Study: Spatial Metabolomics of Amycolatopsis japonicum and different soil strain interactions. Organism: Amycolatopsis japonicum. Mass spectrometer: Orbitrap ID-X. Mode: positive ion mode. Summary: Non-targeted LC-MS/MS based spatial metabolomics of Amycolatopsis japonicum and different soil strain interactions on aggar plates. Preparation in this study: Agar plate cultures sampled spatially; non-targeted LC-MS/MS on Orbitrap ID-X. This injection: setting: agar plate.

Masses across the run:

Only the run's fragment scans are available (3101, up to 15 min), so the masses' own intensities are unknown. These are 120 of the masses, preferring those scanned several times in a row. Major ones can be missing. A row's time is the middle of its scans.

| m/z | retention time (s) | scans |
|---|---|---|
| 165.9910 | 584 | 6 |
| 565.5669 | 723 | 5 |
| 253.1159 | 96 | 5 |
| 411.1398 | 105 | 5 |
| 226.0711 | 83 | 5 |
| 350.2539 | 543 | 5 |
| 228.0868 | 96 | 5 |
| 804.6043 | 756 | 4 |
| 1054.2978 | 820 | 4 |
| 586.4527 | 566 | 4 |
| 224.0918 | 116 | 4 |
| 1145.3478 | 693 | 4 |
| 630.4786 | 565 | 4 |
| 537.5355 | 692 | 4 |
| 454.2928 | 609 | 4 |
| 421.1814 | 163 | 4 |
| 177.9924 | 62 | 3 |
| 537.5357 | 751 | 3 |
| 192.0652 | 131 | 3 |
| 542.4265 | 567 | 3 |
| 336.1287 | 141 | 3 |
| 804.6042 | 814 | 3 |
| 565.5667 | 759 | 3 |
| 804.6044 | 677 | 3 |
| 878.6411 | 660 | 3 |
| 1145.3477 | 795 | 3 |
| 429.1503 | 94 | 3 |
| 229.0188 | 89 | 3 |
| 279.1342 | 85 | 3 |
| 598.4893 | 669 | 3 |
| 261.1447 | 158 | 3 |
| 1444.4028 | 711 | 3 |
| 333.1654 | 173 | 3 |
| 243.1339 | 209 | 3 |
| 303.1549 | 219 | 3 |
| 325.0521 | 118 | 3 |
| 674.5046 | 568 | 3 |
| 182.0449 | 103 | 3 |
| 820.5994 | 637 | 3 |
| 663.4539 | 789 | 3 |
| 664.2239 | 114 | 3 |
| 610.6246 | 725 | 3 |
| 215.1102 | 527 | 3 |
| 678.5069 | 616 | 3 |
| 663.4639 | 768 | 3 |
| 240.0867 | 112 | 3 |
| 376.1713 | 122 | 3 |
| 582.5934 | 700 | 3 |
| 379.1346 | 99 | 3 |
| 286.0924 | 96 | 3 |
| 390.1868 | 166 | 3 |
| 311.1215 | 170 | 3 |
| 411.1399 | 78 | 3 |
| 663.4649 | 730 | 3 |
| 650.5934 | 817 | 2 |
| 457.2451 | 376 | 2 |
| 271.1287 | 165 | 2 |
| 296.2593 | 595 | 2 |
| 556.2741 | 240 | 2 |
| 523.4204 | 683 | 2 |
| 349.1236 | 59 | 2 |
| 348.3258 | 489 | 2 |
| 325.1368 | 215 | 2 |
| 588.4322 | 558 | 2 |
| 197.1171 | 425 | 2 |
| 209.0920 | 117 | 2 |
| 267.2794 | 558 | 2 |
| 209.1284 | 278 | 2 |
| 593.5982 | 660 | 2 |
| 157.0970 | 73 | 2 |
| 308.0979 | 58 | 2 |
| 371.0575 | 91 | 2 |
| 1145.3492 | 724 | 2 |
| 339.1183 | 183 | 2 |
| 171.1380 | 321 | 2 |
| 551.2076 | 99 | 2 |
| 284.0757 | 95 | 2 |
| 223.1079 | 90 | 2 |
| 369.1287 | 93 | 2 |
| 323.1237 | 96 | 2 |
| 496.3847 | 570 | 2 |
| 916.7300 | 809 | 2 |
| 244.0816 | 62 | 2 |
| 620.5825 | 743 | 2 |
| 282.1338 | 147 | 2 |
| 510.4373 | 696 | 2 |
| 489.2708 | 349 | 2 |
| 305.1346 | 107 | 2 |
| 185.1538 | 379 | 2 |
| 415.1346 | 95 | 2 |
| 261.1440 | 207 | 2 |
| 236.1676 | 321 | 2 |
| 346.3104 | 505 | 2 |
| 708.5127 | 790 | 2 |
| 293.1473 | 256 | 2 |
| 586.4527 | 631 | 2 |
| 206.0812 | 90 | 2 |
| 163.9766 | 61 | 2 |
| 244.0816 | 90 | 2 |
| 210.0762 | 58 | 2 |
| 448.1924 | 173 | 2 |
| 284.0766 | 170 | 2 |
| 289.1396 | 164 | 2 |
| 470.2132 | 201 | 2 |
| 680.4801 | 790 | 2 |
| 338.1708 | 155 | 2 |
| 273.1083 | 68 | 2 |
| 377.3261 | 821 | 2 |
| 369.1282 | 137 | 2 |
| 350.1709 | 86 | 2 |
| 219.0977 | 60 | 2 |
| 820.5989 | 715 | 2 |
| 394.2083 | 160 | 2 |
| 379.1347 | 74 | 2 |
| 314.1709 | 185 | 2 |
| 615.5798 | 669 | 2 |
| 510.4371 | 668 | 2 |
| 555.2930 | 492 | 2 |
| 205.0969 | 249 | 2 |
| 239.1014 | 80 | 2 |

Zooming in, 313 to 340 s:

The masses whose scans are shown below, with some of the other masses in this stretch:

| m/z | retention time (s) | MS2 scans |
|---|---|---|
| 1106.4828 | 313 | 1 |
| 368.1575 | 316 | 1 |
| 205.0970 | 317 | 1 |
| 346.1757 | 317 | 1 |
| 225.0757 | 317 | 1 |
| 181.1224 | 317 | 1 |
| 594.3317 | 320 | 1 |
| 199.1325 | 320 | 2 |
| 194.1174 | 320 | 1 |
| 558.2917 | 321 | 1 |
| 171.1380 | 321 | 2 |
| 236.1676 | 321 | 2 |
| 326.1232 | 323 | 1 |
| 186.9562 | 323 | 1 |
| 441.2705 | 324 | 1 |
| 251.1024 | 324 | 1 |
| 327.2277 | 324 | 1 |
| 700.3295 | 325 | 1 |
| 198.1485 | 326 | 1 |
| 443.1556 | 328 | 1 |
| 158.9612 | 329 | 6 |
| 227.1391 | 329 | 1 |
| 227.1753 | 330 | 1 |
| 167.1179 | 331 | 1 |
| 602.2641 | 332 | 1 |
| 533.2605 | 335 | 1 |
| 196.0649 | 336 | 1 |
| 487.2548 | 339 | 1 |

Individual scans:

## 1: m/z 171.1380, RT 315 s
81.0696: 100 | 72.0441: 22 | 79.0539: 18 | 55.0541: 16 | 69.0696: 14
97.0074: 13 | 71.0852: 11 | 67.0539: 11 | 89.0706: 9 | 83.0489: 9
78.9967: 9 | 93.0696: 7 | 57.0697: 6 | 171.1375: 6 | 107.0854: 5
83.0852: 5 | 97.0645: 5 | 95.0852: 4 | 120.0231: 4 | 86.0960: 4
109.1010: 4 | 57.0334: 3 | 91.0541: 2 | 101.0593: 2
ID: Ion C10H19O2+, likely [M+H]+ of C10H18O2; structure open.
Annotated peaks: 55.0541 C4H7+ | 57.0697 C4H9+ | 67.0539 C5H7+ | 69.0696 C5H9+ | 71.0852 C5H11+ | 79.0539 C6H7+ | 81.0696 C6H9+ | 83.0489 C5H7O+ | 83.0852 C6H11+ | 93.0696 C7H9+ | 95.0852 C7H11+ | 97.0645 C6H9O+ | 107.0854 C8H11+ | 171.1375 precursor

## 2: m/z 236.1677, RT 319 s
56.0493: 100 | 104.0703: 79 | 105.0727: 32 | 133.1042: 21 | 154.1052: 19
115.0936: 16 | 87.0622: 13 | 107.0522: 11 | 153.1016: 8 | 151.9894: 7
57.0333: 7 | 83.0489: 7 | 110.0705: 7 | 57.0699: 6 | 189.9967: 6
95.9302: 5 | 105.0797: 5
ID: Ranked ion formulas (unconfirmed): C11H26NO2S+, score 0.61. The first would be C11H25NO2S as [M+H]+. If C11H26NO2S+: assigned ions: 133.1042 C7H17S+, 107.0522 C4H11OS+, 104.0703 C4H10NO2+, 83.0489 C5H7O+, 57.0699 C4H9+, 57.0333 C3H5O+, 56.0493 C3H6N+.

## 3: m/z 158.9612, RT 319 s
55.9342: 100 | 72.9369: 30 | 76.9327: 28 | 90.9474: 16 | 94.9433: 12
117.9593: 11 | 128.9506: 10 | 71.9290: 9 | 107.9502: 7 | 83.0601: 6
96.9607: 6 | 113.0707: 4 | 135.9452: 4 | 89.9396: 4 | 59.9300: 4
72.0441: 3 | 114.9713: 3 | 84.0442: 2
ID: Likely inorganic or metal-containing ion.

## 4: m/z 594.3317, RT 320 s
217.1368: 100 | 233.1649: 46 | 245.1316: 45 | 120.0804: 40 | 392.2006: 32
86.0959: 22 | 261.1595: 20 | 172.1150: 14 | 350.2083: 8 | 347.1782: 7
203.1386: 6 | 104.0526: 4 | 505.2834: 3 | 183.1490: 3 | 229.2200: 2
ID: Ion C29H48N5O6S+, likely [M+H]+ of C29H47N5O6S; structure open.
Annotated peaks: 86.0959 C5H12N+ | 104.0526 C4H10NS+ | 120.0804 C8H10N+ | 172.1150 C9H18NS+ | 203.1386 C9H19N2O3+ | 217.1368 C10H21N2OS+ | 233.1649 C14H21N2O+ | 261.1595 C15H21N2O2+ | 347.1782 C19H27N2O2S+ | 392.2006 C20H30N3O3S+

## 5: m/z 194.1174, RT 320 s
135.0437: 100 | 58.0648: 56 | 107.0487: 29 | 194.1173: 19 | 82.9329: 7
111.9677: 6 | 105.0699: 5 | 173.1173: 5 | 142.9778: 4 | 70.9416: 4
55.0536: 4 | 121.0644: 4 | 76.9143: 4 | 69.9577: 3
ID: [M]+ of C11H16NO2; best candidate, uncertain: (4-carboxyphenyl)methyl-trimethylazanium, C[N+](C)(C)Cc1ccc(C(=O)O)cc1.
Structure candidates for C11H16NO2 [M]+, most likely first: (4-carboxyphenyl)methyl-trimethylazanium, C[N+](C)(C)Cc1ccc(C(=O)O)cc1, p=0.56 | (3-carboxyphenyl)methyl-trimethylazanium, C[N+](C)(C)Cc1cccc(C(=O)O)c1, p=0.06 | none of these, p=0.38
Annotated peaks: 55.0536 C4H7+ | 58.0648 C3H8N+ | 105.0699 C8H9+ | 107.0487 C7H7O+ | 121.0644 C8H9O+ | 135.0437 C8H7O2+ | 194.1173 precursor

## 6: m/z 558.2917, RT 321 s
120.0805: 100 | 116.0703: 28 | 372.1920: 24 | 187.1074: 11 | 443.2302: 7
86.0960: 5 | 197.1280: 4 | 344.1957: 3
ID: Ion C28H40N5O7+, likely [M+H]+ of C28H39N5O7; structure open. Likely class: Polypeptides.
Structure candidates for C28H39N5O7 [M+H]+, most likely first: CC(C)CC(NC(=O)C1CCC(=O)N1)C(=O)NC(Cc1ccccc1)C(=O)NC(C)C(=O)N1CCCC1C(=O)O (in silico), p=0.05 | CCC(C)C(NC(=O)C1CCC(=O)N1)C(=O)NC(Cc1ccccc1)C(=O)NC(C)C(=O)N1CCCC1C(=O)O (in silico), p=0.05 | CCCCC(NC(=O)C1NCCC1=O)C(=O)NC(Cc1ccccc1)C(=O)NC(C)C(=O)N1CCCC1C(=O)O, p=0.05 | none of these, p=0.85
Annotated peaks: 86.0960 C5H12N+ | 116.0703 C5H10NO2+ | 120.0805 C8H10N+ | 187.1074 C8H15N2O3+ | 197.1280 C10H17N2O2+ | 372.1920 C20H26N3O4+

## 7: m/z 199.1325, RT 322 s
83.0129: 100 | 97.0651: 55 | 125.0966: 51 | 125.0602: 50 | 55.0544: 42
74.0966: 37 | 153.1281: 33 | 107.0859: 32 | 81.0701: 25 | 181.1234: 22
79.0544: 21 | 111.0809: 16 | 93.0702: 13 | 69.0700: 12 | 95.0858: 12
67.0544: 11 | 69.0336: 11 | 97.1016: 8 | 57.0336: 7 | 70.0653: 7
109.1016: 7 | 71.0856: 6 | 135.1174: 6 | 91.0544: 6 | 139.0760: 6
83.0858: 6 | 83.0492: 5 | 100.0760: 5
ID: Ion C11H19O3+, likely [M+H]+ of C11H18O3; structure open.
Annotated peaks: 55.0544 C4H7+ | 57.0336 C3H5O+ | 67.0544 C5H7+ | 69.0336 C4H5O+ | 69.0700 C5H9+ | 71.0856 C5H11+ | 79.0544 C6H7+ | 81.0701 C6H9+ | 83.0129 C4H3O2+ | 83.0492 C5H7O+ | 83.0858 C6H11+ | 91.0544 C7H7+ | 93.0702 C7H9+ | 95.0858 C7H11+ | 97.0651 C6H9O+ | 97.1016 C7H13+ | 107.0859 C8H11+ | 109.1016 C8H13+ | 111.0809 C7H11O+ | 125.0602 C7H9O2+ | 125.0966 C8H13O+ | 135.1174 C10H15+ | 139.0760 C8H11O2+ | 153.1281 C10H17O+

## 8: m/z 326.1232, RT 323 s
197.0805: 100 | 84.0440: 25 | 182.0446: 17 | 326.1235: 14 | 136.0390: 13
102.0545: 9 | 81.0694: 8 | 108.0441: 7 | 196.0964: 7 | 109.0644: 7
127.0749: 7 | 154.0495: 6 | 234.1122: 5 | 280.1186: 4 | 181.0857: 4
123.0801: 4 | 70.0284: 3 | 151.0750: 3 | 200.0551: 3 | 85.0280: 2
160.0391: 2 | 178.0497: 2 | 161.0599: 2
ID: Ion C15H20NO7+, likely [M+H]+ of C15H19NO7; structure open. Likely class: Carboxylic acids and derivatives.
Annotated peaks: 81.0694 C6H9+ | 84.0440 C4H6NO+ | 102.0545 C4H8NO2+ | 108.0441 C6H6NO+ | 109.0644 C7H9O+ | 127.0749 C7H11O2+ | 136.0390 C7H6NO2+ | 154.0495 C7H8NO3+ | 182.0446 C8H8NO4+ | 196.0964 C10H14NO3+ | 197.0805 C10H13O4+ | 234.1122 C13H16NO3+ | 326.1235 precursor

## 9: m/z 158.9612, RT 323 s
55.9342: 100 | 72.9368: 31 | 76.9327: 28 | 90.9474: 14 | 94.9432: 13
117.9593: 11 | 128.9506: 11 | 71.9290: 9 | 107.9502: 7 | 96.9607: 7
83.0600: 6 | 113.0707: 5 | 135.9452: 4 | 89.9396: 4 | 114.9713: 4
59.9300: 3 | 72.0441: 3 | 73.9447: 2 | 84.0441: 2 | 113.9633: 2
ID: Likely inorganic or metal-containing ion.

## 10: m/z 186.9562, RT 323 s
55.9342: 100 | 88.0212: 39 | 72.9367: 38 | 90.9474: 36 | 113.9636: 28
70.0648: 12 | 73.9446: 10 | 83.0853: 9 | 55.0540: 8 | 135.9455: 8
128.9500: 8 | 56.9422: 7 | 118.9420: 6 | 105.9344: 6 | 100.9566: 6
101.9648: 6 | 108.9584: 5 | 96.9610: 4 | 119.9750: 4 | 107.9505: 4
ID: Likely inorganic or metal-containing ion.

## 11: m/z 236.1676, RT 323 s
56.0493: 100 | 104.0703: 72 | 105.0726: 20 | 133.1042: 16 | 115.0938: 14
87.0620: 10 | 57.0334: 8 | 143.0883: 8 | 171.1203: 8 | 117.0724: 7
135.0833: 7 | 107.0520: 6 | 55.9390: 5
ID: Ranked ion formulas (unconfirmed): C11H26NO2S+, score 0.73. The first would be C11H25NO2S as [M+H]+. If C11H26NO2S+: assigned ions: 171.1203 C10H19S+, 143.0883 C8H15S+, 135.0833 C6H15OS+, 133.1042 C7H17S+, 117.0724 C6H13S+, 107.0520 C4H11OS+, 104.0703 C4H10NO2+, 57.0334 C3H5O+, 56.0493 C3H6N+.

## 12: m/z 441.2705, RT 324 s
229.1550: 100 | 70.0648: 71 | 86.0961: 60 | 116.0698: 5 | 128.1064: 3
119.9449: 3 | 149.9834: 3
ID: Ion C21H37N4O6+, likely [M+H]+ of C21H36N4O6; structure open.
Annotated peaks: 70.0648 C4H8N+ | 86.0961 C5H12N+ | 116.0698 C5H10NO2+ | 229.1550 C11H21N2O3+

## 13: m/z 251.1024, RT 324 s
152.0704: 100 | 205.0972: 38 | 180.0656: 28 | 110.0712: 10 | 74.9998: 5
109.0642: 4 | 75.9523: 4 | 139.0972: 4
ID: [M+H]+ of C12H14N2O4; best candidate, uncertain: CC(NC(=O)c1cc2c(cn1)OCCC2)C(=O)O.
Structure candidates for C12H14N2O4 [M+H]+, most likely first: CC(NC(=O)c1cc2c(cn1)OCCC2)C(=O)O, p=0.63 | none of these, p=0.37
Annotated peaks: 109.0642 C7H9O+ | 152.0704 C8H10NO2+ | 180.0656 C9H10NO3+ | 205.0972 C11H13N2O2+

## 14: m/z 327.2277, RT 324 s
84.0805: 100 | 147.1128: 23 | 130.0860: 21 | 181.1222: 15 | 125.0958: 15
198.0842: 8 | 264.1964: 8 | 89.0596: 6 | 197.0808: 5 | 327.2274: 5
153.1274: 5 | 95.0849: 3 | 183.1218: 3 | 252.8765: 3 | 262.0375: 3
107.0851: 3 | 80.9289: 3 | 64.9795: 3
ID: Ion C17H31N2O4+, likely [M+H]+ of C17H30N2O4; structure open. Likely class: Carboxylic acids and derivatives.
Annotated peaks: 84.0805 C5H10N+ | 125.0958 C8H13O+ | 130.0860 C6H12NO2+ | 147.1128 C6H15N2O2+ | 153.1274 C10H17O+ | 181.1222 C11H17O2+ | 197.0808 C10H13O4+ | 327.2274 precursor

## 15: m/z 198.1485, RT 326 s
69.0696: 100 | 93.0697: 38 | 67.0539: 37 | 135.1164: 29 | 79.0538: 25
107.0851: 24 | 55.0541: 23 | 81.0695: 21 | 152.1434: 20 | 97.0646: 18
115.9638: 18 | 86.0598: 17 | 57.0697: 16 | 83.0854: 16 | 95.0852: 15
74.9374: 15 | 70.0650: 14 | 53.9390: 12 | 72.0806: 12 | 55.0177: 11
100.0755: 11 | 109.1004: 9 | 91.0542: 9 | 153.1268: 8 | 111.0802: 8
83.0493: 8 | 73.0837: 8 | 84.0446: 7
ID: Composition C11H20NO2+; not identified further.
Structure candidates for C11H19NO2 [M+H]+, most likely first: azacyclododecane-2,12-dione, O=C1CCCCCCCCCC(=O)N1, p=0.13 | none of these, p=0.87
Annotated peaks: 55.0177 C3H3O+ | 55.0541 C4H7+ | 57.0697 C4H9+ | 67.0539 C5H7+ | 69.0696 C5H9+ | 70.0650 C4H8N+ | 72.0806 C4H10N+ | 79.0538 C6H7+ | 81.0695 C6H9+ | 83.0493 C5H7O+ | 83.0854 C6H11+ | 84.0446 C4H6NO+ | 86.0598 C4H8NO+ | 91.0542 C7H7+ | 93.0697 C7H9+ | 95.0852 C7H11+ | 97.0646 C6H9O+ | 100.0755 C5H10NO+ | 107.0851 C8H11+ | 109.1004 C8H13+ | 111.0802 C7H11O+ | 135.1164 C10H15+ | 152.1434 C10H18N+ | 153.1268 C10H17O+

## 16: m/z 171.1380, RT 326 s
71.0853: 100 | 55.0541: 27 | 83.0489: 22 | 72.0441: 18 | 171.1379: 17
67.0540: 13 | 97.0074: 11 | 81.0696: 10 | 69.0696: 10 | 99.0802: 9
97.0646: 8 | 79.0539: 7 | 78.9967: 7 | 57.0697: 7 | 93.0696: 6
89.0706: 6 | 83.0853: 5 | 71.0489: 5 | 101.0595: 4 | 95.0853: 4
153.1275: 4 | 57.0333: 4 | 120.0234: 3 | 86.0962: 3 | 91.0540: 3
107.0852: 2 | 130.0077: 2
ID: Composition C10H19O2+; not identified further.
Annotated peaks: 55.0541 C4H7+ | 57.0697 C4H9+ | 67.0540 C5H7+ | 69.0696 C5H9+ | 71.0489 C4H7O+ | 71.0853 C5H11+ | 79.0539 C6H7+ | 81.0696 C6H9+ | 83.0489 C5H7O+ | 83.0853 C6H11+ | 93.0696 C7H9+ | 95.0853 C7H11+ | 97.0646 C6H9O+ | 99.0802 C6H11O+ | 101.0595 C5H9O2+ | 171.1379 precursor

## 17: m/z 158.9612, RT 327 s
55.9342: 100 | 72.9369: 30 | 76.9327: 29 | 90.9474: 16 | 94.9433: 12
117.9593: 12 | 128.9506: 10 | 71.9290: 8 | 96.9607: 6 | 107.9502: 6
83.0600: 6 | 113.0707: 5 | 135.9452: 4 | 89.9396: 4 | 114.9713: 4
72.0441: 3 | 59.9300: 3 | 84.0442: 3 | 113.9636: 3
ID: Likely inorganic or metal-containing ion.

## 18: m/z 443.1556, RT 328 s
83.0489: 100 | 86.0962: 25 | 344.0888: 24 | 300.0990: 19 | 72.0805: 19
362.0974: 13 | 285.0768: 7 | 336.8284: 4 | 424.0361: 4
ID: Small ions: 86.0962 C5H12N+, 83.0489 C5H7O+, 72.0805 C4H10N+. Often a marker: 86.0962 (leucine or isoleucine immonium); isomers are possible. Ranked ion formulas (unconfirmed): C21H23N4O7+, score 0.35.

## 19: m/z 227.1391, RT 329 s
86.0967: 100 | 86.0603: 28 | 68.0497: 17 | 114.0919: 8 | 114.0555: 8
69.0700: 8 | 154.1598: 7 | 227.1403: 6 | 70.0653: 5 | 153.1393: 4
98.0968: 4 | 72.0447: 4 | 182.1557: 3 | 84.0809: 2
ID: Tentative: cyclo(L-Leu-L-4-Hyp) (C11H18N2O3, [M+H]+), CC(C)CC1NC(=O)C2CC(O)CN2C1=O, or a close isomer. Compound class: Organic acids and derivatives > Carboxylic acids and derivatives.
Annotated peaks: 68.0497 C4H6N+ | 86.0603 C4H8NO+ | 86.0967 C5H12N+ | 114.0555 C5H8NO2+ | 114.0919 C6H12NO+ | 153.1393 C9H17N2+ | 227.1403 precursor

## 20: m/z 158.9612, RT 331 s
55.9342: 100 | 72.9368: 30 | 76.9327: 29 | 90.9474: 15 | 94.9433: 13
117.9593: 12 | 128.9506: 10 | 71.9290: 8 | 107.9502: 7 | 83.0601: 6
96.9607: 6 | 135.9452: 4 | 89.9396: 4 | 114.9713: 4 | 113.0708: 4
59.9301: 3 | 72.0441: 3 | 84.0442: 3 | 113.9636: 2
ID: Likely inorganic or metal-containing ion.

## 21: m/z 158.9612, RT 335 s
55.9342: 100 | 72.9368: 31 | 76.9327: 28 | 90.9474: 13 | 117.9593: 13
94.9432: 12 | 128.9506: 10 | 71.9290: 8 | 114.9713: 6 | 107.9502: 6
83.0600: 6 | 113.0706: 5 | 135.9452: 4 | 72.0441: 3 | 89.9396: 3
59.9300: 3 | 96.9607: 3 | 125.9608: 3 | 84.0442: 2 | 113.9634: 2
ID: Likely inorganic or metal-containing ion.

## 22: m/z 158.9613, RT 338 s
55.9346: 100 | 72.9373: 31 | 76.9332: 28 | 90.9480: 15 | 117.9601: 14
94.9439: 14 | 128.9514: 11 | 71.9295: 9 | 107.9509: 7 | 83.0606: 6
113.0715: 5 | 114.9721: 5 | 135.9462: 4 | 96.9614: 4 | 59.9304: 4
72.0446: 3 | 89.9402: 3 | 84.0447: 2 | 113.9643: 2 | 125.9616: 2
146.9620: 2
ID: Likely salt cluster ion.

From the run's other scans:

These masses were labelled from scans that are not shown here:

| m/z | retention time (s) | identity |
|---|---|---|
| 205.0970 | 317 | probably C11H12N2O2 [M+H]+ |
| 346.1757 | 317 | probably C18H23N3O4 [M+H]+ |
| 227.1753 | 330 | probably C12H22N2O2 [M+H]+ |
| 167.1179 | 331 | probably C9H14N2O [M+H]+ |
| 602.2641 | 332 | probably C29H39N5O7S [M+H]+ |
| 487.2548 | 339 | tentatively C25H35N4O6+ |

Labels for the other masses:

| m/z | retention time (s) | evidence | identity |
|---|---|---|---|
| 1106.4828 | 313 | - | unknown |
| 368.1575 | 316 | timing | probably [M+Na]+ of the molecule that gives 346.1757 (C18H23N3O4) |
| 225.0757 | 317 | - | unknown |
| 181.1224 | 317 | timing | probably [M+H-H2O]+ of the molecule that gives 199.1325 (C11H18O3) |
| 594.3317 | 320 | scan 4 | probably C29H47N5O6S [M+H]+ |
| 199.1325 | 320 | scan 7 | probably C11H18O3 [M+H]+ |
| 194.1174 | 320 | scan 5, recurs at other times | tentatively (4-carboxyphenyl)methyl-trimethylazanium, C11H16NO2 [M]+, usually a lab contaminant (perhaps background, or a peak's tail) |
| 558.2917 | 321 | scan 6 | probably C28H39N5O7 [M+H]+ |
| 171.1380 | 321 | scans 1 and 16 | probably C10H18O2 [M+H]+ |
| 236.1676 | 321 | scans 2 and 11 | unknown |
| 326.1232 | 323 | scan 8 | probably C15H19NO7 [M+H]+ |
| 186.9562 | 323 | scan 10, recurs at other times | probably an inorganic or metal-containing ion (perhaps background, or a peak's tail) |
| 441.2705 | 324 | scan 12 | probably C21H36N4O6 [M+H]+ |
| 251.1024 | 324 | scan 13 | tentatively CC(NC(=O)c1cc2c(cn1)OCCC2)C(=O)O, C12H14N2O4 [M+H]+ |
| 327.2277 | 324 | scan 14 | probably C17H30N2O4 [M+H]+ |
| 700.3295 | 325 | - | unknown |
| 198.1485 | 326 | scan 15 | C11H20NO2+ |
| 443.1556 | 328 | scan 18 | unknown |
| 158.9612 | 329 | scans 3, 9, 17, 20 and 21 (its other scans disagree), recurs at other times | probably an inorganic or metal-containing ion (perhaps background, or a peak's tail) |
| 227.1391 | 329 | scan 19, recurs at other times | tentatively cyclo(L-Leu-L-4-Hyp) or an isomer, C11H18N2O3 [M+H]+ (perhaps background, or a peak's tail) |
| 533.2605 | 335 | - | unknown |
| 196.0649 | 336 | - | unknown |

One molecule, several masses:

- At 317 s, 2 masses probably come from one molecule, C18H23N3O4: 346.1757 [M+H]+ and 368.1575 [M+Na]+.
- At 320 s, 2 masses probably come from one molecule, C11H18O3: 199.1325 [M+H]+ and 181.1224 [M+H-H2O]+.